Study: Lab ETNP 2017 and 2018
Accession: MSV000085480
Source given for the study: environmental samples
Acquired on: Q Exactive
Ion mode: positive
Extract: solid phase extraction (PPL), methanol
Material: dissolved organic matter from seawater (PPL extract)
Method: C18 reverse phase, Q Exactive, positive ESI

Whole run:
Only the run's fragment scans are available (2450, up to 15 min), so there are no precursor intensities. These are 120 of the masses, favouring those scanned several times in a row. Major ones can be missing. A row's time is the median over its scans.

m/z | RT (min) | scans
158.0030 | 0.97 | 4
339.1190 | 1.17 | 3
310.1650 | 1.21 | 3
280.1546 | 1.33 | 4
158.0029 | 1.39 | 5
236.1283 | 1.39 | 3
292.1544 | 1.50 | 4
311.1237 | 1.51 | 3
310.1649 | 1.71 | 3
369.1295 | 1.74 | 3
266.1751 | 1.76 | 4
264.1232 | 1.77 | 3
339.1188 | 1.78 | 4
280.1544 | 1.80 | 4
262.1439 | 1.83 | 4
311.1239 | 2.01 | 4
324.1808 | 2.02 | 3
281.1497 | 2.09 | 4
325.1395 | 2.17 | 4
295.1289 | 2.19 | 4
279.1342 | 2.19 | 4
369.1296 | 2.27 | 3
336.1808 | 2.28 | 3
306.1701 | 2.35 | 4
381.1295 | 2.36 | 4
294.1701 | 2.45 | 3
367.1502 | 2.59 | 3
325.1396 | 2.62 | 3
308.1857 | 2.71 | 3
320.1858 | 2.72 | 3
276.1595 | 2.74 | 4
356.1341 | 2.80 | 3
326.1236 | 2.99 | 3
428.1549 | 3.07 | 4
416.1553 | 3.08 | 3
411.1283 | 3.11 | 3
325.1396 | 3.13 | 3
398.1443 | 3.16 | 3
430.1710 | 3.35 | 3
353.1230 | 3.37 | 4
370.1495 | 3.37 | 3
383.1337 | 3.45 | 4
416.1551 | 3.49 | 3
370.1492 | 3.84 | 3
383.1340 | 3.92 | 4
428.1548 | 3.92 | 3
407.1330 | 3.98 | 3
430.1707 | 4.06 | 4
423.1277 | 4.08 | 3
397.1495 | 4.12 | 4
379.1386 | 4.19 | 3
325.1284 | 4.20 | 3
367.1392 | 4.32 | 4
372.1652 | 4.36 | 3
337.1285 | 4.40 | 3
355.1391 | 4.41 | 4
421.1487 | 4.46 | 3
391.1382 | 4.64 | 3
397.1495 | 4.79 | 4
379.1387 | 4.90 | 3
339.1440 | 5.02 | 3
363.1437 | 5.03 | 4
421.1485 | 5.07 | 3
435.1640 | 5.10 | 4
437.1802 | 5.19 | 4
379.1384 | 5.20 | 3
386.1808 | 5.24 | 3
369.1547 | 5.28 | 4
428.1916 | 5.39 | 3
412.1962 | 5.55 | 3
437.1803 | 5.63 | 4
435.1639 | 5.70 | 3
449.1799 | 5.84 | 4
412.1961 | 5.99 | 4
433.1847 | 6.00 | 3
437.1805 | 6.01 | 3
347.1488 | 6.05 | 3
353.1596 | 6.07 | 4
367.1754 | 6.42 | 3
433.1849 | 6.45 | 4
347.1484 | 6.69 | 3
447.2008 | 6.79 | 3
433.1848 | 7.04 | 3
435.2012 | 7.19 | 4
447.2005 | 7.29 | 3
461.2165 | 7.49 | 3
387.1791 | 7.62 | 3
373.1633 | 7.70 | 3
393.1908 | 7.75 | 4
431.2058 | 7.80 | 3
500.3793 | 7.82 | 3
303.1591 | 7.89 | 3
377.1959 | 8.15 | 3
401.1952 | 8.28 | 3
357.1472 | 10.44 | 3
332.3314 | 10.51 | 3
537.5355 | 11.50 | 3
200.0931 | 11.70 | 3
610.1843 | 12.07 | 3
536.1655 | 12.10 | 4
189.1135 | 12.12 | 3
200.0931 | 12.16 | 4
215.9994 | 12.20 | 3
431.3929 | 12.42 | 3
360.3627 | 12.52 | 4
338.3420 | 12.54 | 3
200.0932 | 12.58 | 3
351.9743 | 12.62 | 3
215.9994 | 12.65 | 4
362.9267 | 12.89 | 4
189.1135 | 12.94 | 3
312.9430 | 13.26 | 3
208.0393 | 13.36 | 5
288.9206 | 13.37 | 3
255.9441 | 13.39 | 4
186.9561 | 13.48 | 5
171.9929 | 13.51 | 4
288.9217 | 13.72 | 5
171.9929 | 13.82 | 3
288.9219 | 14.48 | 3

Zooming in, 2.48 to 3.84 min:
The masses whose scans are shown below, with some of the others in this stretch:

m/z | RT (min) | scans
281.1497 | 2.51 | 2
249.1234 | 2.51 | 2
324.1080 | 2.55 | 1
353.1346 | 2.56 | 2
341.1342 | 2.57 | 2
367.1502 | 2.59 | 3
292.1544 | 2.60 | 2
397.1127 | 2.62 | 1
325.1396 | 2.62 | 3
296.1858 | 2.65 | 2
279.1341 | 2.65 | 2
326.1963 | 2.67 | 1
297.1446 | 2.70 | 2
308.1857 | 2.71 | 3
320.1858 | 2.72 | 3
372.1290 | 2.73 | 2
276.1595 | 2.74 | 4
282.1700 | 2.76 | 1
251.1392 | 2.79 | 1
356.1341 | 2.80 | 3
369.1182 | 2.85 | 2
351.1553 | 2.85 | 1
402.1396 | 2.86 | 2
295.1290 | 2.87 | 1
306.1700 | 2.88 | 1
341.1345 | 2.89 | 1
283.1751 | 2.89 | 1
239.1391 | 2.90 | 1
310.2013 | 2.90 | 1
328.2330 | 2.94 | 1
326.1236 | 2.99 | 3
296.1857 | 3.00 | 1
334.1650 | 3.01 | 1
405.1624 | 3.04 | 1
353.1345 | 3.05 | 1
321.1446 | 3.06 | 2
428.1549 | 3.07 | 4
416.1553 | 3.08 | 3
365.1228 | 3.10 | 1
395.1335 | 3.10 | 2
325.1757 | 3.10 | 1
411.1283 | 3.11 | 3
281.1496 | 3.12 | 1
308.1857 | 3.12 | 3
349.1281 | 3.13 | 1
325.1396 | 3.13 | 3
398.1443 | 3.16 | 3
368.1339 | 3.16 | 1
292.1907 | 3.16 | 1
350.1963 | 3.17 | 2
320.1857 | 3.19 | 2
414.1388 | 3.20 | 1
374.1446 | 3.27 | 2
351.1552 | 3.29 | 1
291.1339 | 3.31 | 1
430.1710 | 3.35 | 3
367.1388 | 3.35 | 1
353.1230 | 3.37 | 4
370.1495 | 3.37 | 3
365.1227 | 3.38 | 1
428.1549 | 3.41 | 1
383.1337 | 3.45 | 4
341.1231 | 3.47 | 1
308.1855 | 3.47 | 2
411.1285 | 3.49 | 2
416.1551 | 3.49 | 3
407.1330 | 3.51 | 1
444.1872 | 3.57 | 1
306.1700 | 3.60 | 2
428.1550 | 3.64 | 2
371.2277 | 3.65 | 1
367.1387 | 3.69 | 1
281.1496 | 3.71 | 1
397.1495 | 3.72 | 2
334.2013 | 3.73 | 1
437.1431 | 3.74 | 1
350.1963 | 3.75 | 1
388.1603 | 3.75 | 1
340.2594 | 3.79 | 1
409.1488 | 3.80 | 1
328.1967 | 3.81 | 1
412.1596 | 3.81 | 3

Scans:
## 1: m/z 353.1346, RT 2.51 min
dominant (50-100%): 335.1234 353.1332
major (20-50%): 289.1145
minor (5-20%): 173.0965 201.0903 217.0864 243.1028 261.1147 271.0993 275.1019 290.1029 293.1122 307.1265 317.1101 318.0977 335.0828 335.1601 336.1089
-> Tentative composition C16H21N2O7+.
Annotated peaks:
  m/z 173.0965 C12H13O+ (loss of C4H8N2O6)
  m/z 201.0903 C13H13O2+ (loss of C3H8N2O5)
  m/z 217.0864 C13H13O3+ (loss of C3H8N2O4)
  m/z 290.1029 C15H16NO5+ (loss of CH5NO2)
  m/z 318.0977 C16H16NO6+ (loss of H2O + NH3)
  m/z 335.1234 C16H19N2O6+ (loss of H2O)
  m/z 336.1089 C16H18NO7+ (loss of NH3)
  m/z 353.1332 C16H21N2O7+ (precursor)

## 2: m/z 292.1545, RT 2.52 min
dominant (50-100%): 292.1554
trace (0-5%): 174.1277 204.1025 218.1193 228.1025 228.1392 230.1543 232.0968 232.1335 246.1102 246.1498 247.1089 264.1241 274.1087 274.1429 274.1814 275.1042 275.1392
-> Ion C16H22NO4+, likely [M+H]+ of C16H21NO4; structure open.

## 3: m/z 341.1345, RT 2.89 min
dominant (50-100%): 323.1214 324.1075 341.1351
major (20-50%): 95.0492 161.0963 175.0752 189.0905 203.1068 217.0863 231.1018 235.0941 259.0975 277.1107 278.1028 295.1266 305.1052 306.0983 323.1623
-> Tentative composition C15H21N2O7+. This scan alone may not settle the call.
Annotated peaks:
  m/z 95.0492 C6H7O+
  m/z 161.0963 C11H13O+ (loss of C4H8N2O6)
  m/z 175.0752 C11H11O2+ (loss of C4H10N2O5)
  m/z 189.0905 C12H13O2+ (loss of C3H8N2O5)
  m/z 203.1068 C13H15O2+ (loss of C2H6N2O5)
  m/z 217.0863 C13H13O3+ (loss of C2H8N2O4)
  m/z 231.1018 C14H15O3+ (loss of CH6N2O4)
  m/z 278.1028 C14H16NO5+ (loss of CH5NO2)
  m/z 306.0983 C15H16NO6+ (loss of H2O + NH3)
  m/z 324.1075 C15H18NO7+ (loss of NH3)
  m/z 341.1351 C15H21N2O7+ (precursor)

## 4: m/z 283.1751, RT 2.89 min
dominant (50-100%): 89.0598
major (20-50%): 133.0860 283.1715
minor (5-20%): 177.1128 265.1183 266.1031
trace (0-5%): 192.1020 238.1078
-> [M+H]+ of C12H26O7, probably Hexaethylene glycol, OCCOCCOCCOCCOCCOCCO. Likely class: Organooxygen compounds.
Chance of each structure for C12H26O7 [M+H]+:
  Hexaethylene glycol, OCCOCCOCCOCCOCCOCCO (81%)
  not listed (19%)
Annotated peaks:
  m/z 89.0598 C4H9O2+ (loss of C8H18O5)
  m/z 133.0860 C6H13O3+ (loss of C6H14O4)
  m/z 177.1128 C8H17O4+ (loss of C4H10O3)

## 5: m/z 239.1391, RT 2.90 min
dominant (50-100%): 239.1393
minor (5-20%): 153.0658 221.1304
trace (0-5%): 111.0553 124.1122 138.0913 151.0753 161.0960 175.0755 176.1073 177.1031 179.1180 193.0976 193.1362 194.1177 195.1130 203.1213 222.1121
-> Ion C12H19N2O3+, likely [M+H]+ of C12H18N2O3; structure open.
Annotated peaks:
  m/z 111.0553 C5H7N2O+ (loss of C7H12O2)
  m/z 124.1122 C8H14N+ (loss of C4H5NO3)
  m/z 138.0913 C8H12NO+ (loss of C4H7NO2)
  m/z 151.0753 C9H11O2+ (loss of C3H8N2O)
  m/z 153.0658 C7H9N2O2+ (loss of C5H10O)
  m/z 161.0960 C11H13O+ (loss of CH6N2O2)
  m/z 175.0755 C11H11O2+
  m/z 176.1073 C11H14NO+ (loss of CH5NO2)
  m/z 177.1031 C10H13N2O+ (loss of C2H6O2)
  m/z 179.1180 C10H15N2O+ (loss of C2H4O2)
  m/z 193.0976 C10H13N2O2+ (loss of C2H6O)
  m/z 194.1177 C11H16NO2+ (loss of CH3NO)
  m/z 195.1130 C10H15N2O2+ (loss of C2H4O)
  m/z 222.1121 C12H16NO3+ (loss of NH3)
  m/z 239.1393 C12H19N2O3+ (precursor)

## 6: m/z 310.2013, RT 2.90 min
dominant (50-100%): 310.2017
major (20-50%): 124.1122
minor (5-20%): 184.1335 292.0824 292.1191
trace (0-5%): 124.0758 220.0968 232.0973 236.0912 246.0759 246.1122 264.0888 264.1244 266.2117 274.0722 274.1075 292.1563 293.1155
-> Tentative composition C17H28NO4+. This scan alone may not settle the call.
Annotated peaks:
  m/z 124.0758 C7H10NO+ (loss of C10H18O3)
  m/z 124.1122 C8H14N+ (loss of C9H14O4)
  m/z 184.1335 C10H18NO2+ (loss of C7H10O2)
  m/z 266.2117 C16H28NO2+ (loss of CO2)
  m/z 310.2017 C17H28NO4+ (precursor)

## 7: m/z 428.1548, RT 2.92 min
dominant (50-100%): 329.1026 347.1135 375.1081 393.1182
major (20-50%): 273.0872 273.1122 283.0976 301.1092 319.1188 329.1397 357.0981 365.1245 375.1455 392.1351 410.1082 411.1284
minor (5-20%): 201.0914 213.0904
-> Precursor loses NH3 to 411.1284, H2O + NH3 to 393.1182, 2 H2O to 392.1351. Candidate ion formulas, none certain: C19H26NO10+, score 0.82. The first would be C19H22O10 as [M+NH4]+. Assuming C19H26NO10+: assigned ions: 411.1284 C19H23O10+, 393.1182 C19H21O9+, 392.1351 C19H22NO8+, 375.1081 C19H19O8+, 365.1245 C18H21O8+, 357.0981 C19H17O7+, 347.1135 C18H19O7+, 329.1026 C18H17O6+, 319.1188 C17H19O6+, 283.0976 C17H15O4+, 273.1122 C16H17O4+, 213.0904 C14H13O2+, 201.0914 C13H13O2+. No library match.

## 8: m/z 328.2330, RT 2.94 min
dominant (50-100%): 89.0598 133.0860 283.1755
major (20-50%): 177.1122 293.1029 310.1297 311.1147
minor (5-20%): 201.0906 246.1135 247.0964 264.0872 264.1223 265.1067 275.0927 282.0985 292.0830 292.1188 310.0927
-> Tentative composition C14H34NO7+.
Chance of each structure for C14H30O7 [M+NH4]+:
  CCOCCOCCOCCOCCOCCOCCO (10%)
  CCC(O)COCCOCCOCCOCCOCCO (4%)
  not listed (86%)
Annotated peaks:
  m/z 89.0598 C4H9O2+
  m/z 133.0860 C6H13O3+
  m/z 177.1122 C8H17O4+
  m/z 283.1755 C12H27O7+ (loss of C2H7N)

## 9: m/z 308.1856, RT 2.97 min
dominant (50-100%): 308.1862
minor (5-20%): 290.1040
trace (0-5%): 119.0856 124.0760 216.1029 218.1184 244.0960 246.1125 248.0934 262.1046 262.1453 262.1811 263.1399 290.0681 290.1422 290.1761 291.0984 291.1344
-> Tentative composition C17H26NO4+.

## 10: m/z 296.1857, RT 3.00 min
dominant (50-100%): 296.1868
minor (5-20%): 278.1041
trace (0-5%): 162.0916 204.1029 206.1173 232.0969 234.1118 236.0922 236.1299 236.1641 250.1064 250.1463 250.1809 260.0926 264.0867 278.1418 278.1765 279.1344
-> Tentative composition C16H26NO4+.

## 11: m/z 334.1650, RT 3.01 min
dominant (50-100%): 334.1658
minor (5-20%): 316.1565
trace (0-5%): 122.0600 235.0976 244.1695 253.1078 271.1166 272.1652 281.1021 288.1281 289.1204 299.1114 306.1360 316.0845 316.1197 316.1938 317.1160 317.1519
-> Tentative composition C18H24NO5+.

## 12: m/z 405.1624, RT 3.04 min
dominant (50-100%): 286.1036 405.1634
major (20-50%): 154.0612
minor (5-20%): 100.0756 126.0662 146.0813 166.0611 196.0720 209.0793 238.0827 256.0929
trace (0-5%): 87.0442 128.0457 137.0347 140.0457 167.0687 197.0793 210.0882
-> Small ions: 154.0612 C6H8N3O2+, 146.0813 C6H12NO3+, 126.0662 C5H8N3O+, 100.0756 C5H10NO+. Candidate ion formulas, none certain: C15H25N4O9+, score 0.08. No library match.

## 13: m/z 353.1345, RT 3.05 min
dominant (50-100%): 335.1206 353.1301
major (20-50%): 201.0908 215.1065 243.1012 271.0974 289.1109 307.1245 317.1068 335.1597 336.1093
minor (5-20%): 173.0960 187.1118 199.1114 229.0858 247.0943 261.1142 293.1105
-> Precursor loses NH3 to 336.1093. Formula: undetermined. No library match.

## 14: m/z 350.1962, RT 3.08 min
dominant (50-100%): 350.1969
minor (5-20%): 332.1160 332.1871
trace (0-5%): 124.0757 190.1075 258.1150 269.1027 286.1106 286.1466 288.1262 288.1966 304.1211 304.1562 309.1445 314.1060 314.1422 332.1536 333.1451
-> Tentative composition C19H28NO5+. This scan alone may not settle the call.

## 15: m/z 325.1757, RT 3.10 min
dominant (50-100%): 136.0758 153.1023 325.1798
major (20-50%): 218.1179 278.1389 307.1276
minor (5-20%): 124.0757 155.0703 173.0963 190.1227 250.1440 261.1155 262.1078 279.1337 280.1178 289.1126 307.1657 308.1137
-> Precursor loses H2O to 307.1657, C2H7N to 280.1178, C2H6O to 279.1337, C2H5NO2 to 250.1440. Candidate ion formulas, none certain: C16H25N2O5+, score 0.87. The first would be C16H24N2O5 as [M+H]+. Assuming C16H25N2O5+: assigned ions: 307.1657 C16H23N2O4+, 280.1178 C14H18NO5+, 279.1337 C14H19N2O4+, 278.1389 C15H20NO4+, 262.1078 C14H16NO4+, 250.1440 C14H20NO3+, 218.1179 C13H16NO2+, 190.1227 C12H16NO+, 173.0963 C12H13O+, 155.0703 C8H11O3+, 153.1023 C8H13N2O+, 136.0758 C8H10NO+, 124.0757 C7H10NO+. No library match.

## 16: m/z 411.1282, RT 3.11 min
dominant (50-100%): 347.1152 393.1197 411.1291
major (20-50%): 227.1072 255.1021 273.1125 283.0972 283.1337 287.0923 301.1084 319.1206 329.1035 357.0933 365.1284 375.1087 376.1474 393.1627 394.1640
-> Ion C19H23O10+, likely [M+H]+ of C19H22O10; structure open.
Annotated peaks:
  m/z 227.1072 C15H15O2+ (loss of C4H8O8)
  m/z 255.1021 C16H15O3+ (loss of C3H8O7)
  m/z 273.1125 C16H17O4+ (loss of C3H6O6)
  m/z 283.0972 C17H15O4+
  m/z 287.0923 C16H15O5+ (loss of C3H8O5)
  m/z 301.1084 C17H17O5+ (loss of C2H6O5)
  m/z 329.1035 C18H17O6+
  m/z 375.1087 C19H19O8+ (loss of 2 H2O)
  m/z 393.1197 C19H21O9+ (loss of H2O)
  m/z 411.1291 C19H23O10+ (precursor)

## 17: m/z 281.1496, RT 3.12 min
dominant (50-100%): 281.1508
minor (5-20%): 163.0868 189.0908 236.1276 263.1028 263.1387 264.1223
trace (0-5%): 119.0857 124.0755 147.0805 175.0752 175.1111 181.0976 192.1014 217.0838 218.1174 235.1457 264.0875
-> Tentative composition C14H21N2O4+.
Annotated peaks:
  m/z 119.0857 C9H11+ (loss of C5H10N2O4)
  m/z 124.0755 C7H10NO+ (loss of C7H11NO3)
  m/z 147.0805 C10H11O+ (loss of C4H10N2O3)
  m/z 163.0868 C9H11N2O+ (loss of C5H10O3)
  m/z 175.0752 C11H11O2+ (loss of C3H10N2O2)
  m/z 175.1111 C12H15O+ (loss of C2H6N2O3)
  m/z 181.0976 C9H13N2O2+ (loss of C5H8O2)
  m/z 189.0908 C12H13O2+ (loss of C2H8N2O2)
  m/z 192.1014 C11H14NO2+ (loss of C3H7NO2)
  m/z 218.1174 C13H16NO2+ (loss of CH5NO2)
  m/z 236.1276 C13H18NO3+ (loss of CH3NO)
  m/z 263.1387 C14H19N2O3+ (loss of H2O)
  m/z 264.1223 C14H18NO4+ (loss of NH3)
  m/z 281.1508 C14H21N2O4+ (precursor)

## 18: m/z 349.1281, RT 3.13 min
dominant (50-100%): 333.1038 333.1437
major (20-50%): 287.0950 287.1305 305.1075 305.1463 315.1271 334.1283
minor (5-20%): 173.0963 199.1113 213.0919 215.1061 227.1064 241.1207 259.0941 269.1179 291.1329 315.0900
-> Precursor loses C6H8O6 to 173.0963. Formula: undetermined. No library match.

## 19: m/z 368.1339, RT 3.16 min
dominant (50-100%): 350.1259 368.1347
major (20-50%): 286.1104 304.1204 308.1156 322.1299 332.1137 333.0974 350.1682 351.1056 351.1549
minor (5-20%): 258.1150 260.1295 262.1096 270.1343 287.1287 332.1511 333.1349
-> Ion formula C17H22NO8+; adduct and structure open. This scan alone may not settle the call.

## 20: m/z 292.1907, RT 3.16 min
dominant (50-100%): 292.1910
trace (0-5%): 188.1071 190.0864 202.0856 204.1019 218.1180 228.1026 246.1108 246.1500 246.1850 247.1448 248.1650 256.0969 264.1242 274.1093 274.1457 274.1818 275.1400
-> Tentative composition C17H26NO3+. This scan alone may not settle the call.

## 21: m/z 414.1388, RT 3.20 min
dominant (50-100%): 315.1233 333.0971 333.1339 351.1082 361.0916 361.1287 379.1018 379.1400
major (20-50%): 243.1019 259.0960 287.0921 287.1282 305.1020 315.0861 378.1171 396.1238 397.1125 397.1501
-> Ion C18H24NO10+, likely [M+NH4]+ of C18H20O10; structure open.
Annotated peaks:
  m/z 243.1019 C15H15O3+ (loss of C3H9NO7)
  m/z 259.0960 C15H15O4+ (loss of C3H9NO6)
  m/z 287.0921 C16H15O5+
  m/z 287.1282 C17H19O4+ (loss of CH5NO6)
  m/z 305.1020 C16H17O6+ (loss of C2H7NO4)
  m/z 315.0861 C17H15O6+
  m/z 333.0971 C17H17O7+
  m/z 351.1082 C17H19O8+ (loss of CH5NO2)
  m/z 361.0916 C18H17O8+ (loss of 2 H2O + NH3)
  m/z 379.1018 C18H19O9+ (loss of H2O + NH3)
  m/z 397.1125 C18H21O10+ (loss of NH3)

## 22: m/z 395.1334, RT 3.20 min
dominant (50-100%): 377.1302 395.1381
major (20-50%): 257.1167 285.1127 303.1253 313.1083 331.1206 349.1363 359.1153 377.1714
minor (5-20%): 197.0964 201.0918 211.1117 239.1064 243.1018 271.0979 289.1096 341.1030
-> Precursor loses 3 H2O to 341.1030. Formula: undetermined. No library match.

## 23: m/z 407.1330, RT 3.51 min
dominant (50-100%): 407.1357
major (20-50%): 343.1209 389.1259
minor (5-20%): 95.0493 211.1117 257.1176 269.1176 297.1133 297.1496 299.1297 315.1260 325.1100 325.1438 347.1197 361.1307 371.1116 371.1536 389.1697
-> Likely calcium adduct ion: CaC18H27N2O4S+.

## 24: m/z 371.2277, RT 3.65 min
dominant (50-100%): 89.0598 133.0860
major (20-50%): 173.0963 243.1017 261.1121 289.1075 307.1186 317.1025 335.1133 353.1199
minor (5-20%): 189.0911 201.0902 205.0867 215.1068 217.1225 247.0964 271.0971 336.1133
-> Likely Octaethylene glycol, OCCOCCOCCOCCOCCOCCOCCOCCO or a close isomer (C16H34O9, [M+H]+). Much of the strong signal is not assigned to this ion.

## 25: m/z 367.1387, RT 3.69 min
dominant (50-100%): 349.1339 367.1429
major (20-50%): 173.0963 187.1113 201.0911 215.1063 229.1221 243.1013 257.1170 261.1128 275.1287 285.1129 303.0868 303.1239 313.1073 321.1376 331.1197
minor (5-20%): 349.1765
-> Precursor loses 3 H2O to 313.1073, CH2O2 + H2O to 303.1239. Formula: undetermined. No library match.

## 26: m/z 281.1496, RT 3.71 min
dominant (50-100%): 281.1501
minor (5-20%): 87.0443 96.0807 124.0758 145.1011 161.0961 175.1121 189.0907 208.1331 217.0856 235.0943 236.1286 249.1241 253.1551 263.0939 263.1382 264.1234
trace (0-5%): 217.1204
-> Ion formula C14H21N2O4+; adduct and structure open.
Annotated peaks:
  m/z 87.0443 C4H7O2+ (loss of C10H14N2O2)
  m/z 96.0807 C6H10N+ (loss of C8H11NO4)
  m/z 124.0758 C7H10NO+ (loss of C7H11NO3)
  m/z 145.1011 C11H13+ (loss of C3H8N2O4)
  m/z 161.0961 C11H13O+ (loss of C3H8N2O3)
  m/z 175.1121 C12H15O+ (loss of C2H6N2O3)
  m/z 189.0907 C12H13O2+ (loss of C2H8N2O2)
  m/z 208.1331 C12H18NO2+ (loss of C2H3NO2)
  m/z 217.0856 C13H13O3+
  m/z 236.1286 C13H18NO3+ (loss of CH3NO)
  m/z 249.1241 C13H17N2O3+ (loss of CH4O)
  m/z 253.1551 C13H21N2O3+ (loss of CO)
  m/z 264.1234 C14H18NO4+ (loss of NH3)
  m/z 281.1501 C14H21N2O4+ (precursor)

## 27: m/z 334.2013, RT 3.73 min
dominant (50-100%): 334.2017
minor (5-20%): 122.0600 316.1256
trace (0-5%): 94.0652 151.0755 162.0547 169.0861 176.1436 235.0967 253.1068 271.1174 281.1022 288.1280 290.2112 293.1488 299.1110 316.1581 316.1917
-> Tentative composition C19H28NO4+.
Annotated peaks:
  m/z 94.0652 C6H8N+
  m/z 122.0600 C7H8NO+
  m/z 151.0755 C9H11O2+ (loss of C10H17NO2)
  m/z 162.0547 C9H8NO2+ (loss of C10H20O2)
  m/z 169.0861 C9H13O3+ (loss of C10H15NO)
  m/z 176.1436 C12H18N+ (loss of C7H10O4)
  m/z 235.0967 C13H15O4+ (loss of C6H13N)
  m/z 290.2112 C18H28NO2+ (loss of CO2)
  m/z 316.1917 C19H26NO3+ (loss of H2O)
  m/z 334.2017 C19H28NO4+ (precursor)

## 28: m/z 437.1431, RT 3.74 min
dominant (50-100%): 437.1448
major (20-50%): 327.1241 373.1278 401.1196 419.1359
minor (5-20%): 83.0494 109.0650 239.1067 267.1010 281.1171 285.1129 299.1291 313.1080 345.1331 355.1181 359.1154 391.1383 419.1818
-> Tentative composition C21H25O10+. This scan alone may not settle the call.
Annotated peaks:
  m/z 83.0494 C5H7O+
  m/z 109.0650 C7H9O+
  m/z 239.1067 C16H15O2+ (loss of C5H10O8)
  m/z 267.1010 C17H15O3+ (loss of C4H10O7)
  m/z 281.1171 C18H17O3+ (loss of C3H8O7)
  m/z 285.1129 C17H17O4+ (loss of C4H8O6)
  m/z 299.1291 C18H19O4+ (loss of C3H6O6)
  m/z 313.1080 C18H17O5+ (loss of C3H8O5)
  m/z 327.1241 C19H19O5+ (loss of C2H6O5)
  m/z 345.1331 C19H21O6+ (loss of C2H4O4)
  m/z 355.1181 C20H19O6+
  m/z 373.1278 C20H21O7+ (loss of CH2O2 + H2O)
  m/z 391.1383 C20H23O8+ (loss of CH2O2)
  m/z 437.1448 C21H25O10+ (precursor)

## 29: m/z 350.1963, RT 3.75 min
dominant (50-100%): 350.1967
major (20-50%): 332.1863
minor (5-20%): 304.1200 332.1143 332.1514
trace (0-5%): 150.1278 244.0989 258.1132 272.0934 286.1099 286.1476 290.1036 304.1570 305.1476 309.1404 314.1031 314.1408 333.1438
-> Precursor loses H2O to 332.1863. Small ions: 150.1278 C10H16N+. Formula: undetermined. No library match.

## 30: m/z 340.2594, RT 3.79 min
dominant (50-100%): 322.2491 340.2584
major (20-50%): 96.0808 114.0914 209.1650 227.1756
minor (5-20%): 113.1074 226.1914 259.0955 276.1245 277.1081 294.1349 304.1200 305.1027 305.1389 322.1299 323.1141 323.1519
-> [M+H]+ of C18H33N3O3; best candidate, uncertain: O=C1CCCCCNC(=O)CCCCCNC(=O)CCCCCN1.
Chance of each structure:
  O=C1CCCCCNC(=O)CCCCCNC(=O)CCCCCN1 as [M+H]+ (67%)
  6-[6-(6-aminohexanoylamino)hexanoylamino]hexanoic acid, NCCCCCC(=O)NCCCCCC(=O)NCCCCCC(=O)O as [M+H-H2O]+ (3%)
  not listed (30%)
Annotated peaks:
  m/z 96.0808 C6H10N+
  m/z 113.1074 C6H13N2+
  m/z 114.0914 C6H12NO+
  m/z 209.1650 C12H21N2O+ (loss of C6H13NO2)
  m/z 226.1914 C12H24N3O+ (loss of C6H10O2)
  m/z 227.1756 C12H23N2O2+ (loss of C6H11NO)
  m/z 322.2491 C18H32N3O2+ (loss of H2O)
  m/z 340.2584 C18H34N3O3+ (precursor)

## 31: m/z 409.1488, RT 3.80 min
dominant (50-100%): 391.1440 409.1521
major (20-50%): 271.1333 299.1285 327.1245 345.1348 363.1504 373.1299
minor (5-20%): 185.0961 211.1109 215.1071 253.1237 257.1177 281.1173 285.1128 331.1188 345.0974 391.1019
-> Ion formula C20H25O9+; adduct and structure open.
Annotated peaks:
  m/z 185.0961 C13H13O+
  m/z 215.1071 C14H15O2+ (loss of C6H10O7)
  m/z 257.1177 C16H17O3+ (loss of C4H8O6)
  m/z 271.1333 C17H19O3+ (loss of C3H6O6)
  m/z 281.1173 C18H17O3+
  m/z 285.1128 C17H17O4+ (loss of C3H8O5)
  m/z 299.1285 C18H19O4+ (loss of C2H6O5)
  m/z 331.1188 C18H19O6+ (loss of C2H6O3)
  m/z 345.0974 C18H17O7+
  m/z 345.1348 C19H21O6+ (loss of CH2O2 + H2O)
  m/z 373.1299 C20H21O7+ (loss of 2 H2O)
  m/z 409.1521 C20H25O9+ (precursor)

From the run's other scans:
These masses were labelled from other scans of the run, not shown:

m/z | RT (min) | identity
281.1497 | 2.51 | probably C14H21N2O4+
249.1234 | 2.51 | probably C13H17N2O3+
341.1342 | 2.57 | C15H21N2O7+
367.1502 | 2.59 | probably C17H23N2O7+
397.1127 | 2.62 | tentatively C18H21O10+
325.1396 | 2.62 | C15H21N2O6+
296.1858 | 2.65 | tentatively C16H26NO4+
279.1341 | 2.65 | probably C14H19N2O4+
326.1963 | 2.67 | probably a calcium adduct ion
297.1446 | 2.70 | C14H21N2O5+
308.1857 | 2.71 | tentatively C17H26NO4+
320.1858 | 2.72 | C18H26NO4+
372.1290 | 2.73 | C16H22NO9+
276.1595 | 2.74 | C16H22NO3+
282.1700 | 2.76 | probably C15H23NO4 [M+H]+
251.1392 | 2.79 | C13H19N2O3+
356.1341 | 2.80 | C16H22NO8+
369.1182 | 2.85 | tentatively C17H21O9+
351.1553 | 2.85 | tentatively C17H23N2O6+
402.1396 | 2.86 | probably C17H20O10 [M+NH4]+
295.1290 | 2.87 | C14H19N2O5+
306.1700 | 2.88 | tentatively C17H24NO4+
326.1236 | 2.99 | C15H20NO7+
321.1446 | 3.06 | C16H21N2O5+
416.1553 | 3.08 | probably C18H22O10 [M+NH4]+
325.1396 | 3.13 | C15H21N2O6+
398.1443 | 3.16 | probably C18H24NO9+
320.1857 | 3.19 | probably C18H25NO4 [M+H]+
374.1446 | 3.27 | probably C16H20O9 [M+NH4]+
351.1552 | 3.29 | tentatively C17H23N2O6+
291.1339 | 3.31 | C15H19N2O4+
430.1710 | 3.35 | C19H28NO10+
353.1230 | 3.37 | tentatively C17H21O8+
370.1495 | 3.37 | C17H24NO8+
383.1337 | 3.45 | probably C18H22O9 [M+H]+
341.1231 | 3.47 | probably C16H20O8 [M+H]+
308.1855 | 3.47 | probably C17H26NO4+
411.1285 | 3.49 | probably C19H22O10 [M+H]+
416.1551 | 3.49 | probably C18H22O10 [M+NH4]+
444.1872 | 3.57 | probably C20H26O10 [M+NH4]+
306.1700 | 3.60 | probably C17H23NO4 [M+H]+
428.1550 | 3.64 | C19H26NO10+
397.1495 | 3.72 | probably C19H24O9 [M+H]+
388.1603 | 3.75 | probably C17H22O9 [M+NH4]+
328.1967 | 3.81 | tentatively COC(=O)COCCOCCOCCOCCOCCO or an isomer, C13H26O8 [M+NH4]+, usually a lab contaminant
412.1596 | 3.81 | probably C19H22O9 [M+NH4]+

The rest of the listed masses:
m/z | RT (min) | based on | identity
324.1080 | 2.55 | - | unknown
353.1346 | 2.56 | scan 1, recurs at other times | tentatively C16H21N2O7+ (perhaps background, or a peak's tail)
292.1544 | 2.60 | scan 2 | probably C16H21NO4 [M+H]+
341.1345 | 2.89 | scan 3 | tentatively C15H21N2O7+
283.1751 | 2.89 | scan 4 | likely Hexaethylene glycol, C12H26O7 [M+H]+, usually a lab contaminant
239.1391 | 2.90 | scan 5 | probably C12H18N2O3 [M+H]+
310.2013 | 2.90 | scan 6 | tentatively C17H28NO4+
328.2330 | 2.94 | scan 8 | tentatively C14H34NO7+
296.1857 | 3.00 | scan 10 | tentatively C16H26NO4+
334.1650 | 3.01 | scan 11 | tentatively C18H24NO5+
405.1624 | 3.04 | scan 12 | unknown
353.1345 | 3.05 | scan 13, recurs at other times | unknown (perhaps background, or a peak's tail)
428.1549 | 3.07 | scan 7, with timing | probably [M+NH4]+ of the molecule that gives 411.1283 (C19H22O10)
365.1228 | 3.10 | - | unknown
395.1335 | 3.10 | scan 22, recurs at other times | unknown (perhaps background, or a peak's tail)
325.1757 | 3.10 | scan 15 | unknown
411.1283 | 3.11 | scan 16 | probably C19H22O10 [M+H]+
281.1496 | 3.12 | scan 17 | tentatively C14H21N2O4+
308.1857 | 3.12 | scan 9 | tentatively C17H26NO4+
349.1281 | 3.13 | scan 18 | unknown
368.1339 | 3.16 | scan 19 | probably C17H22NO8+
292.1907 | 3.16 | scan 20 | tentatively C17H26NO3+
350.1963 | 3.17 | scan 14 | tentatively C19H28NO5+
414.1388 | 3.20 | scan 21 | probably C18H20O10 [M+NH4]+
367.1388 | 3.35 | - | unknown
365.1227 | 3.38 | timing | probably [M+H-H2O]+ of the molecule that gives 383.1337 (C18H22O9)
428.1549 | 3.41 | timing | probably [M+NH4]+ of the molecule that gives 411.1285 (C19H22O10)
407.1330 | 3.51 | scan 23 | probably a calcium adduct ion
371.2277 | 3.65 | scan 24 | likely Octaethylene glycol or an isomer, C16H34O9 [M+H]+ (the spectrum may be mixed), usually a lab contaminant
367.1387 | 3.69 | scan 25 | unknown
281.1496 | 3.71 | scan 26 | C14H21N2O4+
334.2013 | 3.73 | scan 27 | tentatively C19H28NO4+
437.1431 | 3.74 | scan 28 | tentatively C21H25O10+
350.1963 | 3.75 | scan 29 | unknown
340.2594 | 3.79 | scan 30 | tentatively O=C1CCCCCNC(=O)CCCCCNC(=O)CCCCCN1, C18H33N3O3 [M+H]+, usually a lab contaminant
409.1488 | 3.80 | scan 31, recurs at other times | C20H25O9+ (perhaps background, or a peak's tail)

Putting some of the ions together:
- At 3.11 min, 2 masses probably come from one molecule, C19H22O10: 411.1283 [M+H]+ and 428.1549 [M+NH4]+.
- At 3.45 min, 2 masses probably come from one molecule, C18H22O9: 383.1337 [M+H]+ and 365.1227 [M+H-H2O]+.
- At 3.49 min, 2 masses probably come from one molecule, C19H22O10: 411.1285 [M+H]+ and 428.1549 [M+NH4]+.